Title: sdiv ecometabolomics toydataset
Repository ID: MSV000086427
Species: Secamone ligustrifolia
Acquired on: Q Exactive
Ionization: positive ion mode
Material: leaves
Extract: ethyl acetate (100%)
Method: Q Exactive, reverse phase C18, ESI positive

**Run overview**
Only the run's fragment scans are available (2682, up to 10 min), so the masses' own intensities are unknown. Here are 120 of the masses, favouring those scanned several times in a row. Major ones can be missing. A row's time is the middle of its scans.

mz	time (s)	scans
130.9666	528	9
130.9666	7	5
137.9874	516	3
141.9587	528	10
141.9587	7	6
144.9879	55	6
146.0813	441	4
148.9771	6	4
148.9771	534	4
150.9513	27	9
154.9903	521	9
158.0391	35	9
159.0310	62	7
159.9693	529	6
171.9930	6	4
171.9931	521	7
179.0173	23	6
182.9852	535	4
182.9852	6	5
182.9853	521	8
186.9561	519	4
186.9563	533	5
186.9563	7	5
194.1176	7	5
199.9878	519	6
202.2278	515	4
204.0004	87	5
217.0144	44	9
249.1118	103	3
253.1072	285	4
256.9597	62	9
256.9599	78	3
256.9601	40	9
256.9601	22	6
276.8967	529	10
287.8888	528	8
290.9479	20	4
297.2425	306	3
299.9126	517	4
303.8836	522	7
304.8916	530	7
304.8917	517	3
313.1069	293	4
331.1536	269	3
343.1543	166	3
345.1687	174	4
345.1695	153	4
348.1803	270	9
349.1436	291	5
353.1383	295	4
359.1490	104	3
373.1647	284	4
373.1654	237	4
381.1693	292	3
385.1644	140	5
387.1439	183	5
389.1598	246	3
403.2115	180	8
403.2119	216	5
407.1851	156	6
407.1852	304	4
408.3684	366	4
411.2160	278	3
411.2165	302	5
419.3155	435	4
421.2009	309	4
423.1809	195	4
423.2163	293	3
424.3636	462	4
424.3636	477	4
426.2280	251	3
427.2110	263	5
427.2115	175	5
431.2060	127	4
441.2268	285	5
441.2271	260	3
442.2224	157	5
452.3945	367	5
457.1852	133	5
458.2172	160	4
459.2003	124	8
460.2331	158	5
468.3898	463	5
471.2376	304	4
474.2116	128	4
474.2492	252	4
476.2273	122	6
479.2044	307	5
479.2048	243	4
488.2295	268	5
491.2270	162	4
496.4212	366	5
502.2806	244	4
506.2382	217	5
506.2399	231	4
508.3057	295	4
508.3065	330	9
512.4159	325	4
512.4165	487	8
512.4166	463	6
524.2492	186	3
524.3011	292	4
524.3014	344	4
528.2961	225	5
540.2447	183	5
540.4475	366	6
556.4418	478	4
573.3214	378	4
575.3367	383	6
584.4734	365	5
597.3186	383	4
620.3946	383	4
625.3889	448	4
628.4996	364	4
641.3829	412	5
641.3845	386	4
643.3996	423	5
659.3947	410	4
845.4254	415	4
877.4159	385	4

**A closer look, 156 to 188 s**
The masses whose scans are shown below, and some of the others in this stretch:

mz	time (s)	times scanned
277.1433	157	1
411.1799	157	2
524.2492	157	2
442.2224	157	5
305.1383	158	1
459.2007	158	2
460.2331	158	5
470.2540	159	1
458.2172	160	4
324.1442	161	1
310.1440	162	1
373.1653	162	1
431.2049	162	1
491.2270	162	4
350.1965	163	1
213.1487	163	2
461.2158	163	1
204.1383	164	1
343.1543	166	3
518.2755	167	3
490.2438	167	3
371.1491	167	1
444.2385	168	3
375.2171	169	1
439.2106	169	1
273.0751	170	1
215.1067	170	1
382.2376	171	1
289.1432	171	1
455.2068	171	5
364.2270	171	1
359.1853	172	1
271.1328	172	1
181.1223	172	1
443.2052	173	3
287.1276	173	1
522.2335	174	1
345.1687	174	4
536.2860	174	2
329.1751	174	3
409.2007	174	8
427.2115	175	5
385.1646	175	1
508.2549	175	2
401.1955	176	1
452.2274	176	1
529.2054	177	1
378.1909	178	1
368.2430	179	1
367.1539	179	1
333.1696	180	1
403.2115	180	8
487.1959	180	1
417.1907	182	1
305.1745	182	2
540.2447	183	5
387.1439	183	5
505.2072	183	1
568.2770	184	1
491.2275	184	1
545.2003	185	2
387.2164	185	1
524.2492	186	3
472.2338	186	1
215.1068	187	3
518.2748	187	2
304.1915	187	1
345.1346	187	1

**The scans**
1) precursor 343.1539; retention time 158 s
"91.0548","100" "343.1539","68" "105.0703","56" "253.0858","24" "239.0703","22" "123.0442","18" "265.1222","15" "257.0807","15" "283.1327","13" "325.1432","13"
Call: Composition C20H23O5+; not identified further. Estimated probability 0.99.
Peaks: m/z 343.1539 precursor | m/z 239.0703 C15H11O3+ loss of C5H12O2 | m/z 123.0442 C7H7O2+ | m/z 105.0703 C8H9+ | m/z 91.0548 C7H7+

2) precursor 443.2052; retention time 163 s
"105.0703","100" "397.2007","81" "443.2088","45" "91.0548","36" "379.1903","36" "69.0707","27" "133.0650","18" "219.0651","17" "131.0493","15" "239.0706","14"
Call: Composition C25H31O7+; not identified further. This ion alone may not settle the call. Estimated probability 0.93.
Peaks: m/z 443.2088 precursor | m/z 379.1903 C24H27O4+ loss of CH2O2 + H2O | m/z 239.0706 C15H11O3+ | m/z 219.0651 C12H11O4+ | m/z 133.0650 C9H9O+ | m/z 131.0493 C9H7O+ | m/z 105.0703 C8H9+ | m/z 91.0548 C7H7+ | m/z 69.0707 C5H9+

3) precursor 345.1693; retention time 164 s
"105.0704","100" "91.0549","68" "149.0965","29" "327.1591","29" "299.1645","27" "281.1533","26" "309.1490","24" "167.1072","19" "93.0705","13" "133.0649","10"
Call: Composition C20H25O5+; not identified further. Estimated probability 0.99.
Peaks: m/z 327.1591 C20H23O4+ loss of H2O | m/z 309.1490 C20H21O3+ loss of 2 H2O | m/z 299.1645 C19H23O3+ loss of CH2O2 | m/z 167.1072 C10H15O2+ loss of C10H10O3 | m/z 149.0965 C10H13O+ loss of C10H12O4 | m/z 133.0649 C9H9O+ | m/z 105.0704 C8H9+ | m/z 93.0705 C7H9+ | m/z 91.0549 C7H7+

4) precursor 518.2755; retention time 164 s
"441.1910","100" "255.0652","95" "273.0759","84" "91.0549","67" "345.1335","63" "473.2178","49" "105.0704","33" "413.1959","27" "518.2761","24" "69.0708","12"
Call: Tentative composition C28H40NO8+. A better scan would help confirm this. Estimated probability 0.78.
Peaks: m/z 518.2761 precursor | m/z 473.2178 C26H33O8+ loss of C2H7N | m/z 441.1910 C25H29O7+ | m/z 413.1959 C24H29O6+ loss of C4H11NO2 | m/z 345.1335 C19H21O6+ loss of C9H19NO2 | m/z 273.0759 C15H13O5+ | m/z 255.0652 C15H11O4+ | m/z 105.0704 C8H9+ | m/z 91.0549 C7H7+ | m/z 69.0708 C5H9+

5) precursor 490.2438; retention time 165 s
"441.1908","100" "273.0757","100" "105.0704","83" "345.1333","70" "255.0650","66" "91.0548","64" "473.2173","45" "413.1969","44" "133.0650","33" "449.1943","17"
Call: C26H36NO8+; most likely C26H32O8 as [M+NH4]+. No structure assigned. Estimated probability 0.94.
Peaks: m/z 473.2173 C26H33O8+ loss of NH3 | m/z 441.1908 C25H29O7+ | m/z 413.1969 C24H29O6+ loss of C2H7NO2 | m/z 345.1333 C19H21O6+ loss of C7H15NO2 | m/z 133.0650 C9H9O+ | m/z 105.0704 C8H9+ | m/z 91.0548 C7H7+

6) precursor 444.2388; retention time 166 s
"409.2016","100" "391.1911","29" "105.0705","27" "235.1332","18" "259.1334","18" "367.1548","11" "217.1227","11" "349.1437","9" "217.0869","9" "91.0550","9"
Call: C25H34NO6+; most likely C25H30O6 as [M+NH4]+. No structure assigned. Estimated probability 0.99.
Peaks: m/z 409.2016 C25H29O5+ loss of H2O + NH3 | m/z 391.1911 C25H27O4+ loss of 2 H2O + NH3 | m/z 367.1548 C22H23O5+ | m/z 349.1437 C22H21O4+ | m/z 259.1334 C16H19O3+ loss of C9H15NO3 | m/z 235.1332 C14H19O3+ | m/z 217.1227 C14H17O2+ | m/z 217.0869 C13H13O3+ | m/z 105.0705 C8H9+ | m/z 91.0550 C7H7+

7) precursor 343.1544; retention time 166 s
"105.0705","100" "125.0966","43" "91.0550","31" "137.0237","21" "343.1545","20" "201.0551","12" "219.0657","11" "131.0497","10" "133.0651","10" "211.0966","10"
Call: Composition C20H23O5+; not identified further. Estimated probability 1.00.
Peaks: m/z 343.1545 precursor | m/z 219.0657 C12H11O4+ loss of C8H12O | m/z 211.0966 C11H15O4+ loss of C9H8O | m/z 201.0551 C12H9O3+ loss of C8H14O2 | m/z 137.0237 C7H5O3+ | m/z 133.0651 C9H9O+ | m/z 131.0497 C9H7O+ | m/z 125.0966 C8H13O+ | m/z 105.0705 C8H9+ | m/z 91.0550 C7H7+

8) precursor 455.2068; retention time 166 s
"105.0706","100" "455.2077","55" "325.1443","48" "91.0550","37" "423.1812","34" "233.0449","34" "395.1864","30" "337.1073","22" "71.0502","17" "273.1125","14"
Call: Tentative composition C26H31O7+. May be an in-source fragment. Estimated probability 0.82.
Peaks: m/z 455.2077 precursor | m/z 423.1812 C25H27O6+ loss of CH4O | m/z 395.1864 C24H27O5+ loss of C2H4O2 | m/z 337.1073 C20H17O5+ loss of C6H14O2 | m/z 325.1443 C20H21O4+ loss of C6H10O3 | m/z 273.1125 C16H17O4+ loss of C10H14O3 | m/z 233.0449 C12H9O5+ | m/z 105.0706 C8H9+ | m/z 91.0550 C7H7+ | m/z 71.0502 C4H7O+

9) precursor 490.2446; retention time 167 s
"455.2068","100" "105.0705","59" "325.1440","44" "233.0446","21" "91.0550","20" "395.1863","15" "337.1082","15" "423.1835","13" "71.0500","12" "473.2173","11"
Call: C26H36NO8+; most likely C26H32O8 as [M+NH4]+. No structure assigned. Estimated probability 0.96.
Peaks: m/z 473.2173 C26H33O8+ loss of NH3 | m/z 455.2068 C26H31O7+ loss of H2O + NH3 | m/z 423.1835 C25H27O6+ | m/z 395.1863 C24H27O5+ | m/z 325.1440 C20H21O4+ loss of C6H15NO4 | m/z 233.0446 C12H9O5+ | m/z 105.0705 C8H9+ | m/z 91.0550 C7H7+ | m/z 71.0500 C4H7O+

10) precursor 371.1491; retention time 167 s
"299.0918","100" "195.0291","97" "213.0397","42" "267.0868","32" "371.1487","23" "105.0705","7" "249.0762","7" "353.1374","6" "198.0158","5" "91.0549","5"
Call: Composition C21H23O6+; not identified further. Estimated probability 1.00.
Peaks: m/z 371.1487 precursor | m/z 299.0918 C17H15O5+ loss of C4H8O | m/z 267.0868 C13H15O6+ loss of C8H8 | m/z 249.0762 C13H13O5+ loss of C8H10O | m/z 213.0397 C9H9O6+ loss of C12H14 | m/z 195.0291 C9H7O5+ loss of C12H16O | m/z 105.0705 C8H9+ | m/z 91.0549 C7H7+

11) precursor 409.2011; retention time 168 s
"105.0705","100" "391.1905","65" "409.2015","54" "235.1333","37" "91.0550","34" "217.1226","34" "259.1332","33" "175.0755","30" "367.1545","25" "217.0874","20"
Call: Composition C25H29O5+; not identified further. Estimated probability 1.00.
Peaks: m/z 409.2015 precursor | m/z 391.1905 C25H27O4+ loss of H2O | m/z 367.1545 C22H23O5+ loss of C3H6 | m/z 259.1332 C16H19O3+ loss of C9H10O2 | m/z 235.1333 C14H19O3+ loss of C11H10O2 | m/z 217.1226 C14H17O2+ loss of C11H12O3 | m/z 217.0874 C13H13O3+ loss of C12H16O2 | m/z 175.0755 C11H11O2+ | m/z 105.0705 C8H9+ | m/z 91.0550 C7H7+

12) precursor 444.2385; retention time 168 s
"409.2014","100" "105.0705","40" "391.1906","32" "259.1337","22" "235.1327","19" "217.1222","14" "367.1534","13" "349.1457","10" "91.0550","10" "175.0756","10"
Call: C25H34NO6+; most likely C25H30O6 as [M+NH4]+. No structure assigned. Estimated probability 0.99.
Peaks: m/z 409.2014 C25H29O5+ loss of H2O + NH3 | m/z 391.1906 C25H27O4+ loss of 2 H2O + NH3 | m/z 349.1457 C22H21O4+ | m/z 259.1337 C16H19O3+ loss of C9H15NO3 | m/z 217.1222 C14H17O2+ | m/z 175.0756 C11H11O2+ | m/z 105.0705 C8H9+ | m/z 91.0550 C7H7+

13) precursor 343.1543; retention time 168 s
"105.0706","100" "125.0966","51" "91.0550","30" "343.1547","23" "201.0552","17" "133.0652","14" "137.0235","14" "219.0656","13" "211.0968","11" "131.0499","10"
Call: Composition C20H23O5+; not identified further. Estimated probability 1.00.
Peaks: m/z 343.1547 precursor | m/z 219.0656 C12H11O4+ loss of C8H12O | m/z 211.0968 C11H15O4+ loss of C9H8O | m/z 201.0552 C12H9O3+ loss of C8H14O2 | m/z 137.0235 C7H5O3+ | m/z 133.0652 C9H9O+ | m/z 131.0499 C9H7O+ | m/z 125.0966 C8H13O+ | m/z 105.0706 C8H9+ | m/z 91.0550 C7H7+

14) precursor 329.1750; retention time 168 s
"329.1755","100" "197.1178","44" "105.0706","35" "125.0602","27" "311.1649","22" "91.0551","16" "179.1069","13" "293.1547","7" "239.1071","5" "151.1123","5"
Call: Composition C20H25O4+; not identified further. Estimated probability 1.00.
Peaks: m/z 329.1755 precursor | m/z 311.1649 C20H23O3+ loss of H2O | m/z 293.1547 C20H21O2+ loss of 2 H2O | m/z 239.1071 C16H15O2+ loss of C4H10O2 | m/z 197.1178 C11H17O3+ loss of C9H8O | m/z 179.1069 C11H15O2+ loss of C9H10O2 | m/z 151.1123 C10H15O+ loss of C10H10O3 | m/z 125.0602 C7H9O2+ | m/z 105.0706 C8H9+ | m/z 91.0551 C7H7+

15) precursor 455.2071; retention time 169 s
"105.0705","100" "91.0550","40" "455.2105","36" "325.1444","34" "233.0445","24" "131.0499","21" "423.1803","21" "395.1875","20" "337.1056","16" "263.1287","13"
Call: Composition C26H31O7+; not identified further. Estimated probability 0.99.
Peaks: m/z 455.2105 precursor | m/z 423.1803 C25H27O6+ loss of CH4O | m/z 395.1875 C24H27O5+ loss of C2H4O2 | m/z 325.1444 C20H21O4+ loss of C6H10O3 | m/z 263.1287 C15H19O4+ loss of C11H12O3 | m/z 233.0445 C12H9O5+ | m/z 131.0499 C9H7O+ | m/z 105.0705 C8H9+ | m/z 91.0550 C7H7+

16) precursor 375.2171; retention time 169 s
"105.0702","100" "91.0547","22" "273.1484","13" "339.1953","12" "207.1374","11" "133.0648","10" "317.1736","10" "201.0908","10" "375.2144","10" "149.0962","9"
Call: C22H31O5+; most likely C22H30O5 as [M+H]+. No structure assigned. Estimated probability 0.78.
Peaks: m/z 375.2144 precursor | m/z 149.0962 C10H13O+ | m/z 133.0648 C9H9O+ | m/z 105.0702 C8H9+ | m/z 91.0547 C7H7+

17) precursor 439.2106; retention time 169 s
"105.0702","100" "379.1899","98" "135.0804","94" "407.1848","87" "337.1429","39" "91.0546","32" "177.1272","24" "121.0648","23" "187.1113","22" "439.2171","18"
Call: Neutral losses: C2H4O2 to 379.1899. Low-mass fragments fit 105.0702 C8H9+, 91.0546 C7H7+.

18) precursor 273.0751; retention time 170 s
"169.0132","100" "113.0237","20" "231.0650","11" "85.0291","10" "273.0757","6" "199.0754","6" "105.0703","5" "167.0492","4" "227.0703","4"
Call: Tentative composition C15H13O5+. Estimated probability 0.88.
Peaks: m/z 273.0757 precursor | m/z 199.0754 C13H11O2+ loss of C2H2O3 | m/z 169.0132 C7H5O5+ loss of C8H8 | m/z 113.0237 C5H5O3+ loss of C10H8O2 | m/z 105.0703 C8H9+ loss of C7H4O5 | m/z 85.0291 C4H5O2+ loss of C11H8O3

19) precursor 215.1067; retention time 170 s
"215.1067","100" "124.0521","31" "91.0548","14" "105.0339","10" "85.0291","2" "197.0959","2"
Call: Composition C14H15O2+; not identified further. Estimated probability 0.99.
Peaks: m/z 215.1067 precursor | m/z 124.0521 C7H8O2+• | m/z 105.0339 C7H5O+ loss of C7H10O | m/z 91.0548 C7H7+ loss of C7H8O2 | m/z 85.0291 C4H5O2+ loss of C10H10

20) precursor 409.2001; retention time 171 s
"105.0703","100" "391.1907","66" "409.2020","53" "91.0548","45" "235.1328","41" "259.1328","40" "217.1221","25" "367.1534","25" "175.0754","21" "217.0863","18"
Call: C25H29O5+; most likely C25H28O5 as [M+H]+. No structure assigned. Estimated probability 0.79.
Peaks: m/z 409.2020 precursor | m/z 391.1907 C25H27O4+ loss of H2O | m/z 217.0863 C13H13O3+ loss of C12H16O2 | m/z 175.0754 C11H11O2+ | m/z 105.0703 C8H9+ | m/z 91.0548 C7H7+

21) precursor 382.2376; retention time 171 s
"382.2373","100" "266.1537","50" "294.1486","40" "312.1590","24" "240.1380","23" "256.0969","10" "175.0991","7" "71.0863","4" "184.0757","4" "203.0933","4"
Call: Tentative composition C24H32NO3+. This ion alone may not settle the call.

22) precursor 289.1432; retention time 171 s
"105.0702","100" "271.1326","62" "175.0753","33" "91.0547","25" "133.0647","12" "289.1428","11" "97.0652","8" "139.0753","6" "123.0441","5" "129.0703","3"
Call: C17H21O4+; most likely C17H20O4 as [M+H]+. No structure assigned. Estimated probability 0.94.
Peaks: m/z 289.1428 precursor | m/z 175.0753 C11H11O2+ loss of C6H10O2 | m/z 139.0753 C8H11O2+ loss of C9H10O2 | m/z 133.0647 C9H9O+ loss of C8H12O3 | m/z 123.0441 C7H7O2+ loss of C10H14O2 | m/z 105.0702 C8H9+ loss of C9H12O4 | m/z 97.0652 C6H9O+ loss of C11H12O3 | m/z 91.0547 C7H7+ loss of C10H14O4

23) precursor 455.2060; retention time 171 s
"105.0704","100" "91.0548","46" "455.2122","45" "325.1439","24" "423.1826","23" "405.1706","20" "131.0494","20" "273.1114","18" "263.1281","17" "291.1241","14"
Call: Composition C26H31O7+; not identified further. Estimated probability 0.99.
Peaks: m/z 455.2122 precursor | m/z 423.1826 C25H27O6+ loss of CH4O | m/z 405.1706 C25H25O5+ | m/z 325.1439 C20H21O4+ loss of C6H10O3 | m/z 291.1241 C16H19O5+ loss of C10H12O2 | m/z 263.1281 C15H19O4+ loss of C11H12O3 | m/z 131.0494 C9H7O+ | m/z 105.0704 C8H9+ | m/z 91.0548 C7H7+

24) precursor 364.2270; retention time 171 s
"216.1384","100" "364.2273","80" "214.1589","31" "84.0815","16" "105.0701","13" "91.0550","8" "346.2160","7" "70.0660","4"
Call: Tentative composition C24H30NO2+. Estimated probability 0.83.
Chance of each structure for C24H29NO2 [M+H]+: O=C(C1CCN(CCc2ccccc2)CC1)C1(O)CCCc2ccccc21: 0.12 | OC1CCC(CN2CC=C(c3ccccc3)CC2)CC1(O)c1ccccc1 (in silico): 0.03 | something else: 0.85
Peaks: m/z 364.2273 precursor | m/z 216.1384 C14H18NO+ loss of C10H12O | m/z 214.1589 C15H20N+ loss of C9H10O2 | m/z 105.0701 C8H9+ | m/z 91.0550 C7H7+ | m/z 84.0815 C5H10N+ | m/z 70.0660 C4H8N+

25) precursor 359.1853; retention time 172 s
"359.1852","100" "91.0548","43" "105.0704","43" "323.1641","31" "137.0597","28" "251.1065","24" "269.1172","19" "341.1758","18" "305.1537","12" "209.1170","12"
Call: C21H27O5+; most likely C21H26O5 as [M+H]+. No structure assigned. Estimated probability 0.83.
Peaks: m/z 359.1852 precursor | m/z 341.1758 C21H25O4+ loss of H2O | m/z 305.1537 C21H21O2+ loss of 3 H2O | m/z 269.1172 C17H17O3+ loss of C4H10O2 | m/z 137.0597 C8H9O2+ | m/z 105.0704 C8H9+ | m/z 91.0548 C7H7+

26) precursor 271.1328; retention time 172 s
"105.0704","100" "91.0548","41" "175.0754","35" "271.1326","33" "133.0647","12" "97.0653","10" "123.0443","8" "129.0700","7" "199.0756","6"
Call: Comes out with scan 22, and the two masses fit one molecule, C17H20O4, as [M+H]+ there and [M+H-H2O]+ here. So this ion is probably C17H19O3+.
Peaks: m/z 271.1326 precursor | m/z 199.0756 C13H11O2+ loss of C4H8O | m/z 175.0754 C11H11O2+ loss of C6H8O | m/z 133.0647 C9H9O+ loss of C8H10O2 | m/z 129.0700 C10H9+ loss of C7H10O3 | m/z 123.0443 C7H7O2+ loss of C10H12O | m/z 105.0704 C8H9+ loss of C9H10O3 | m/z 97.0653 C6H9O+ loss of C11H10O2 | m/z 91.0548 C7H7+ loss of C10H12O3

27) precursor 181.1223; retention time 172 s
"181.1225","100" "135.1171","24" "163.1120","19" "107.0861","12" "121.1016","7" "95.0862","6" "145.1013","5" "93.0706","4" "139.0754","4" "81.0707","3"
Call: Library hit: Dihydroactinidiolide; C11H16O2; [M+H]+; CC1(C)CCCC2(C)OC(=O)C=C12. (Organoheterocyclic compounds > Benzofurans).
Peaks: m/z 181.1225 precursor | m/z 163.1120 C11H15O+ loss of H2O | m/z 145.1013 C11H13+ loss of 2 H2O | m/z 139.0754 C8H11O2+ loss of C3H6 | m/z 135.1171 C10H15+ loss of CH2O2 | m/z 121.1016 C9H13+ loss of C2H4O2 | m/z 107.0861 C8H11+ loss of C3H6O2 | m/z 95.0862 C7H11+ loss of C4H6O2 | m/z 93.0706 C7H9+ loss of C4H8O2 | m/z 81.0707 C6H9+ loss of C5H8O2

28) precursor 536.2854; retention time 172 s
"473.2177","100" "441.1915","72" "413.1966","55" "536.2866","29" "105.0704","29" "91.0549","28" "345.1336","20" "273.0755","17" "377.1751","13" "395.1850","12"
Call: Tentative composition C28H42NO9+. This ion alone may not settle the call. Estimated probability 0.62.
Peaks: m/z 536.2866 precursor | m/z 473.2177 C26H33O8+ | m/z 441.1915 C25H29O7+ | m/z 345.1336 C19H21O6+ loss of C9H21NO3 | m/z 105.0704 C8H9+ | m/z 91.0549 C7H7+

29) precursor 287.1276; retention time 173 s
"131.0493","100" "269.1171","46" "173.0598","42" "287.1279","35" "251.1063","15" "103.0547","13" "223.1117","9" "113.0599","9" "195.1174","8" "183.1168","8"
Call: C17H19O4+; most likely C17H18O4 as [M+H]+. No structure assigned. Estimated probability 0.97.
Peaks: m/z 287.1279 precursor | m/z 223.1117 C16H15O+ loss of CH2O2 + H2O | m/z 195.1174 C15H15+ loss of C2H4O4 | m/z 183.1168 C14H15+ loss of C3H4O4 | m/z 173.0598 C11H9O2+ loss of C6H10O2 | m/z 131.0493 C9H7O+ loss of C8H12O3 | m/z 113.0599 C6H9O2+ loss of C11H10O2 | m/z 103.0547 C8H7+ loss of C9H12O4

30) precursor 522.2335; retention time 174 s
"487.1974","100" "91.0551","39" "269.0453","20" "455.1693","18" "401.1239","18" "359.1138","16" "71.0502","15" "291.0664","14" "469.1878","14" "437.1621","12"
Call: C26H36NO10+; most likely C26H32O10 as [M+NH4]+. No structure assigned. Estimated probability 0.97.
Peaks: m/z 487.1974 C26H31O9+ loss of H2O + NH3 | m/z 469.1878 C26H29O8+ loss of 2 H2O + NH3 | m/z 437.1621 C25H25O7+ | m/z 359.1138 C19H19O7+ loss of C7H17NO3 | m/z 269.0453 C15H9O5+ | m/z 91.0551 C7H7+ | m/z 71.0502 C4H7O+

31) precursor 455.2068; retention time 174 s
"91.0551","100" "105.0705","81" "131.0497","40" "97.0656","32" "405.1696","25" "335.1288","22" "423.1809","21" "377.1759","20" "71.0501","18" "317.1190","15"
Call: Composition C26H31O7+; not identified further. Estimated probability 1.00.
Peaks: m/z 423.1809 C25H27O6+ loss of CH4O | m/z 405.1696 C25H25O5+ | m/z 377.1759 C24H25O4+ loss of C2H6O3 | m/z 335.1288 C21H19O4+ loss of C5H12O3 | m/z 131.0497 C9H7O+ | m/z 105.0705 C8H9+ | m/z 97.0656 C6H9O+ | m/z 91.0551 C7H7+ | m/z 71.0501 C4H7O+

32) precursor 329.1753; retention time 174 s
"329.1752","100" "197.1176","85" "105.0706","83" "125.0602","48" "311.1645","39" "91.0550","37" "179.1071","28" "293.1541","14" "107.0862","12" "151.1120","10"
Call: Composition C20H25O4+; not identified further. Estimated probability 1.00.
Peaks: m/z 329.1752 precursor | m/z 311.1645 C20H23O3+ loss of H2O | m/z 293.1541 C20H21O2+ loss of 2 H2O | m/z 197.1176 C11H17O3+ loss of C9H8O | m/z 179.1071 C11H15O2+ loss of C9H10O2 | m/z 151.1120 C10H15O+ loss of C10H10O3 | m/z 125.0602 C7H9O2+ | m/z 107.0862 C8H11+ | m/z 105.0706 C8H9+ | m/z 91.0550 C7H7+

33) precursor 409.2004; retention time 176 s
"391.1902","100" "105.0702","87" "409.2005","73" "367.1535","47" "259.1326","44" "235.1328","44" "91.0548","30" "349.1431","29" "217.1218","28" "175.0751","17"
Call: C25H29O5+; most likely C25H28O5 as [M+H]+. No structure assigned.

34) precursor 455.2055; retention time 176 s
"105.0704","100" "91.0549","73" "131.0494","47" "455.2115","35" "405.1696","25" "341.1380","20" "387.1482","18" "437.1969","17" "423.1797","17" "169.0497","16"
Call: Composition C26H31O7+; not identified further. Estimated probability 1.00.
Peaks: m/z 455.2115 precursor | m/z 437.1969 C26H29O6+ loss of H2O | m/z 405.1696 C25H25O5+ | m/z 169.0497 C8H9O4+ | m/z 131.0494 C9H7O+ | m/z 105.0704 C8H9+ | m/z 91.0549 C7H7+

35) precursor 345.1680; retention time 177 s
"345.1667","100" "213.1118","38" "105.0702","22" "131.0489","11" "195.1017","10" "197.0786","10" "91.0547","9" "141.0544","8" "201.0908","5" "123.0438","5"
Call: Low-mass fragments fit 105.0702 C8H9+, 91.0547 C7H7+.

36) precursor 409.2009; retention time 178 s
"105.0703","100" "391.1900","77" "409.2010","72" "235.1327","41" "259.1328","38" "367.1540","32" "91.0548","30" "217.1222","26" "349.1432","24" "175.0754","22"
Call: C25H29O5+; most likely C25H28O5 as [M+H]+. No structure assigned. Estimated probability 0.79.
Peaks: m/z 409.2010 precursor | m/z 367.1540 C22H23O5+ loss of C3H6 | m/z 217.1222 C14H17O2+ loss of C11H12O3 | m/z 175.0754 C11H11O2+ | m/z 105.0703 C8H9+ | m/z 91.0548 C7H7+

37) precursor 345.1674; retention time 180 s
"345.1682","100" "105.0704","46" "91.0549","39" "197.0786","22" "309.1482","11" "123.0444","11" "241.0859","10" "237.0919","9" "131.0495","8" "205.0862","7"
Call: Neutral losses: 2 H2O to 309.1482. Low-mass fragments fit 123.0444 C7H7O2+, 105.0704 C8H9+, 91.0549 C7H7+. Tentative formulas, best first: C18H26NaO5+, score 0.11.

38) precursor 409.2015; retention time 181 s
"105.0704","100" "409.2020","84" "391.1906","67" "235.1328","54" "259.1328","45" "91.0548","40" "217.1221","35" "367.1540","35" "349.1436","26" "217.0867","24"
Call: Composition C25H29O5+; not identified further. Estimated probability 1.00.
Peaks: m/z 409.2020 precursor | m/z 391.1906 C25H27O4+ loss of H2O | m/z 367.1540 C22H23O5+ loss of C3H6 | m/z 349.1436 C22H21O4+ loss of C3H8O | m/z 259.1328 C16H19O3+ loss of C9H10O2 | m/z 217.0867 C13H13O3+ loss of C12H16O2 | m/z 105.0704 C8H9+ | m/z 91.0548 C7H7+

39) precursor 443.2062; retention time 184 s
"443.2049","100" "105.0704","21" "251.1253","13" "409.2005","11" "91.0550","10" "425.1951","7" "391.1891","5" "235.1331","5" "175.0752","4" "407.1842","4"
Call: Low-mass fragments fit 105.0704 C8H9+, 91.0550 C7H7+.

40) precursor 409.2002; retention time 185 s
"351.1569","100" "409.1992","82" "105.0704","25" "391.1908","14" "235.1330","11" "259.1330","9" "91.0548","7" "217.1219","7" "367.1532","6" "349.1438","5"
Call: Neutral losses: H2O to 391.1908. Low-mass fragments fit 105.0704 C8H9+, 91.0548 C7H7+.

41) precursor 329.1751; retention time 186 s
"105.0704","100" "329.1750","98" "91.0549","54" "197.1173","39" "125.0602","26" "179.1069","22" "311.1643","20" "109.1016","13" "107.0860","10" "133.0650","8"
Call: Composition C20H25O4+; not identified further. Estimated probability 1.00.
Peaks: m/z 329.1750 precursor | m/z 311.1643 C20H23O3+ loss of H2O | m/z 197.1173 C11H17O3+ loss of C9H8O | m/z 179.1069 C11H15O2+ loss of C9H10O2 | m/z 133.0650 C9H9O+ loss of C11H16O3 | m/z 125.0602 C7H9O2+ | m/z 109.1016 C8H13+ | m/z 107.0860 C8H11+ | m/z 105.0704 C8H9+ | m/z 91.0549 C7H7+

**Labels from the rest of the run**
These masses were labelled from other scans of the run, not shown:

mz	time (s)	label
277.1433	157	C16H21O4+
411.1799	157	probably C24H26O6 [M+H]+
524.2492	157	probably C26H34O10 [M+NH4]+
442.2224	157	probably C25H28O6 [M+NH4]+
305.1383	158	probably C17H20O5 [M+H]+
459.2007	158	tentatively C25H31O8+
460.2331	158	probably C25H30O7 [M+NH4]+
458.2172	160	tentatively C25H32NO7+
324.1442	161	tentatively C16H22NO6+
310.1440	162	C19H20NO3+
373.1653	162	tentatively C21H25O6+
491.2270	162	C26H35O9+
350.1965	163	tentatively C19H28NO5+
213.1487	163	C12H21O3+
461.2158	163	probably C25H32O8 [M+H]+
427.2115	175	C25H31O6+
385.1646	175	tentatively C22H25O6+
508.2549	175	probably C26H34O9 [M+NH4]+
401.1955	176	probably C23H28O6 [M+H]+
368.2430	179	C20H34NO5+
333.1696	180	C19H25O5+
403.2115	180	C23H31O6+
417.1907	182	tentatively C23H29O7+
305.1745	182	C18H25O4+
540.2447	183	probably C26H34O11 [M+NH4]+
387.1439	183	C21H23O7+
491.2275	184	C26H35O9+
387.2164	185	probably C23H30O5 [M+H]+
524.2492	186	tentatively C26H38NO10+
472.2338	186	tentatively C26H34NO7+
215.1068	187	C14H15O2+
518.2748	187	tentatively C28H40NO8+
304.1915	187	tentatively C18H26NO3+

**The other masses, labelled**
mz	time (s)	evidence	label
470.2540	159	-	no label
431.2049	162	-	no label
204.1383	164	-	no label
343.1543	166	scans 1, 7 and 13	C20H23O5+
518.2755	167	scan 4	tentatively C28H40NO8+
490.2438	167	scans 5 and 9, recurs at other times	probably C26H32O8 [M+NH4]+ (perhaps background, or a peak's tail)
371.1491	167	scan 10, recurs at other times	C21H23O6+ (perhaps background, or a peak's tail)
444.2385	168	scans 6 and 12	probably C25H30O6 [M+NH4]+
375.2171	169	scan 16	probably C22H30O5 [M+H]+
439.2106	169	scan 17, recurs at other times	no label (perhaps background, or a peak's tail)
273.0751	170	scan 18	tentatively C15H13O5+
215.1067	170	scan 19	C14H15O2+
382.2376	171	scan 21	tentatively C24H32NO3+
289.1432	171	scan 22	probably C17H20O4 [M+H]+
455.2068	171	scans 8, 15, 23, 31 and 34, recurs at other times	tentatively C26H31O7+ (perhaps background, or a peak's tail)
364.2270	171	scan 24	tentatively C24H30NO2+
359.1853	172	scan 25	probably C21H26O5 [M+H]+
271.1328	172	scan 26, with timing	probably [M+H-H2O]+ of the molecule that gives 289.1432 (C17H20O4)
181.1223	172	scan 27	putatively Dihydroactinidiolide, C11H16O2 [M+H]+
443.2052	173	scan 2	probably C25H31O7+
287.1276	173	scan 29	probably C17H18O4 [M+H]+
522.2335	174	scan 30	probably C26H32O10 [M+NH4]+
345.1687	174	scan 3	C20H25O5+
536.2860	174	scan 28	tentatively C28H42NO9+
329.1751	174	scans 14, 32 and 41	C20H25O4+
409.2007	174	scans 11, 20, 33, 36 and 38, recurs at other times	probably C25H28O5 [M+H]+ (perhaps background, or a peak's tail)
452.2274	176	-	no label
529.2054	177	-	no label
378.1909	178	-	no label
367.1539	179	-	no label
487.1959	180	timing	probably [M+H-2H2O]+ of the molecule that gives 540.2447 (C26H34O11)
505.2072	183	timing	probably [M+H-H2O]+ of the molecule that gives 540.2447 (C26H34O11)
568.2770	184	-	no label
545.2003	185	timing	probably [M+Na]+ of the molecule that gives 540.2447 (C26H34O11)
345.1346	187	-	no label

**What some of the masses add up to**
- At 171 s, 2 masses probably come from one molecule, C17H20O4: 289.1432 [M+H]+ and 271.1328 [M+H-H2O]+.
- At 183 s, 4 masses probably come from one molecule, C26H34O11: 540.2447 [M+NH4]+, 545.2003 [M+Na]+, 505.2072 [M+H-H2O]+ and 487.1959 [M+H-2H2O]+.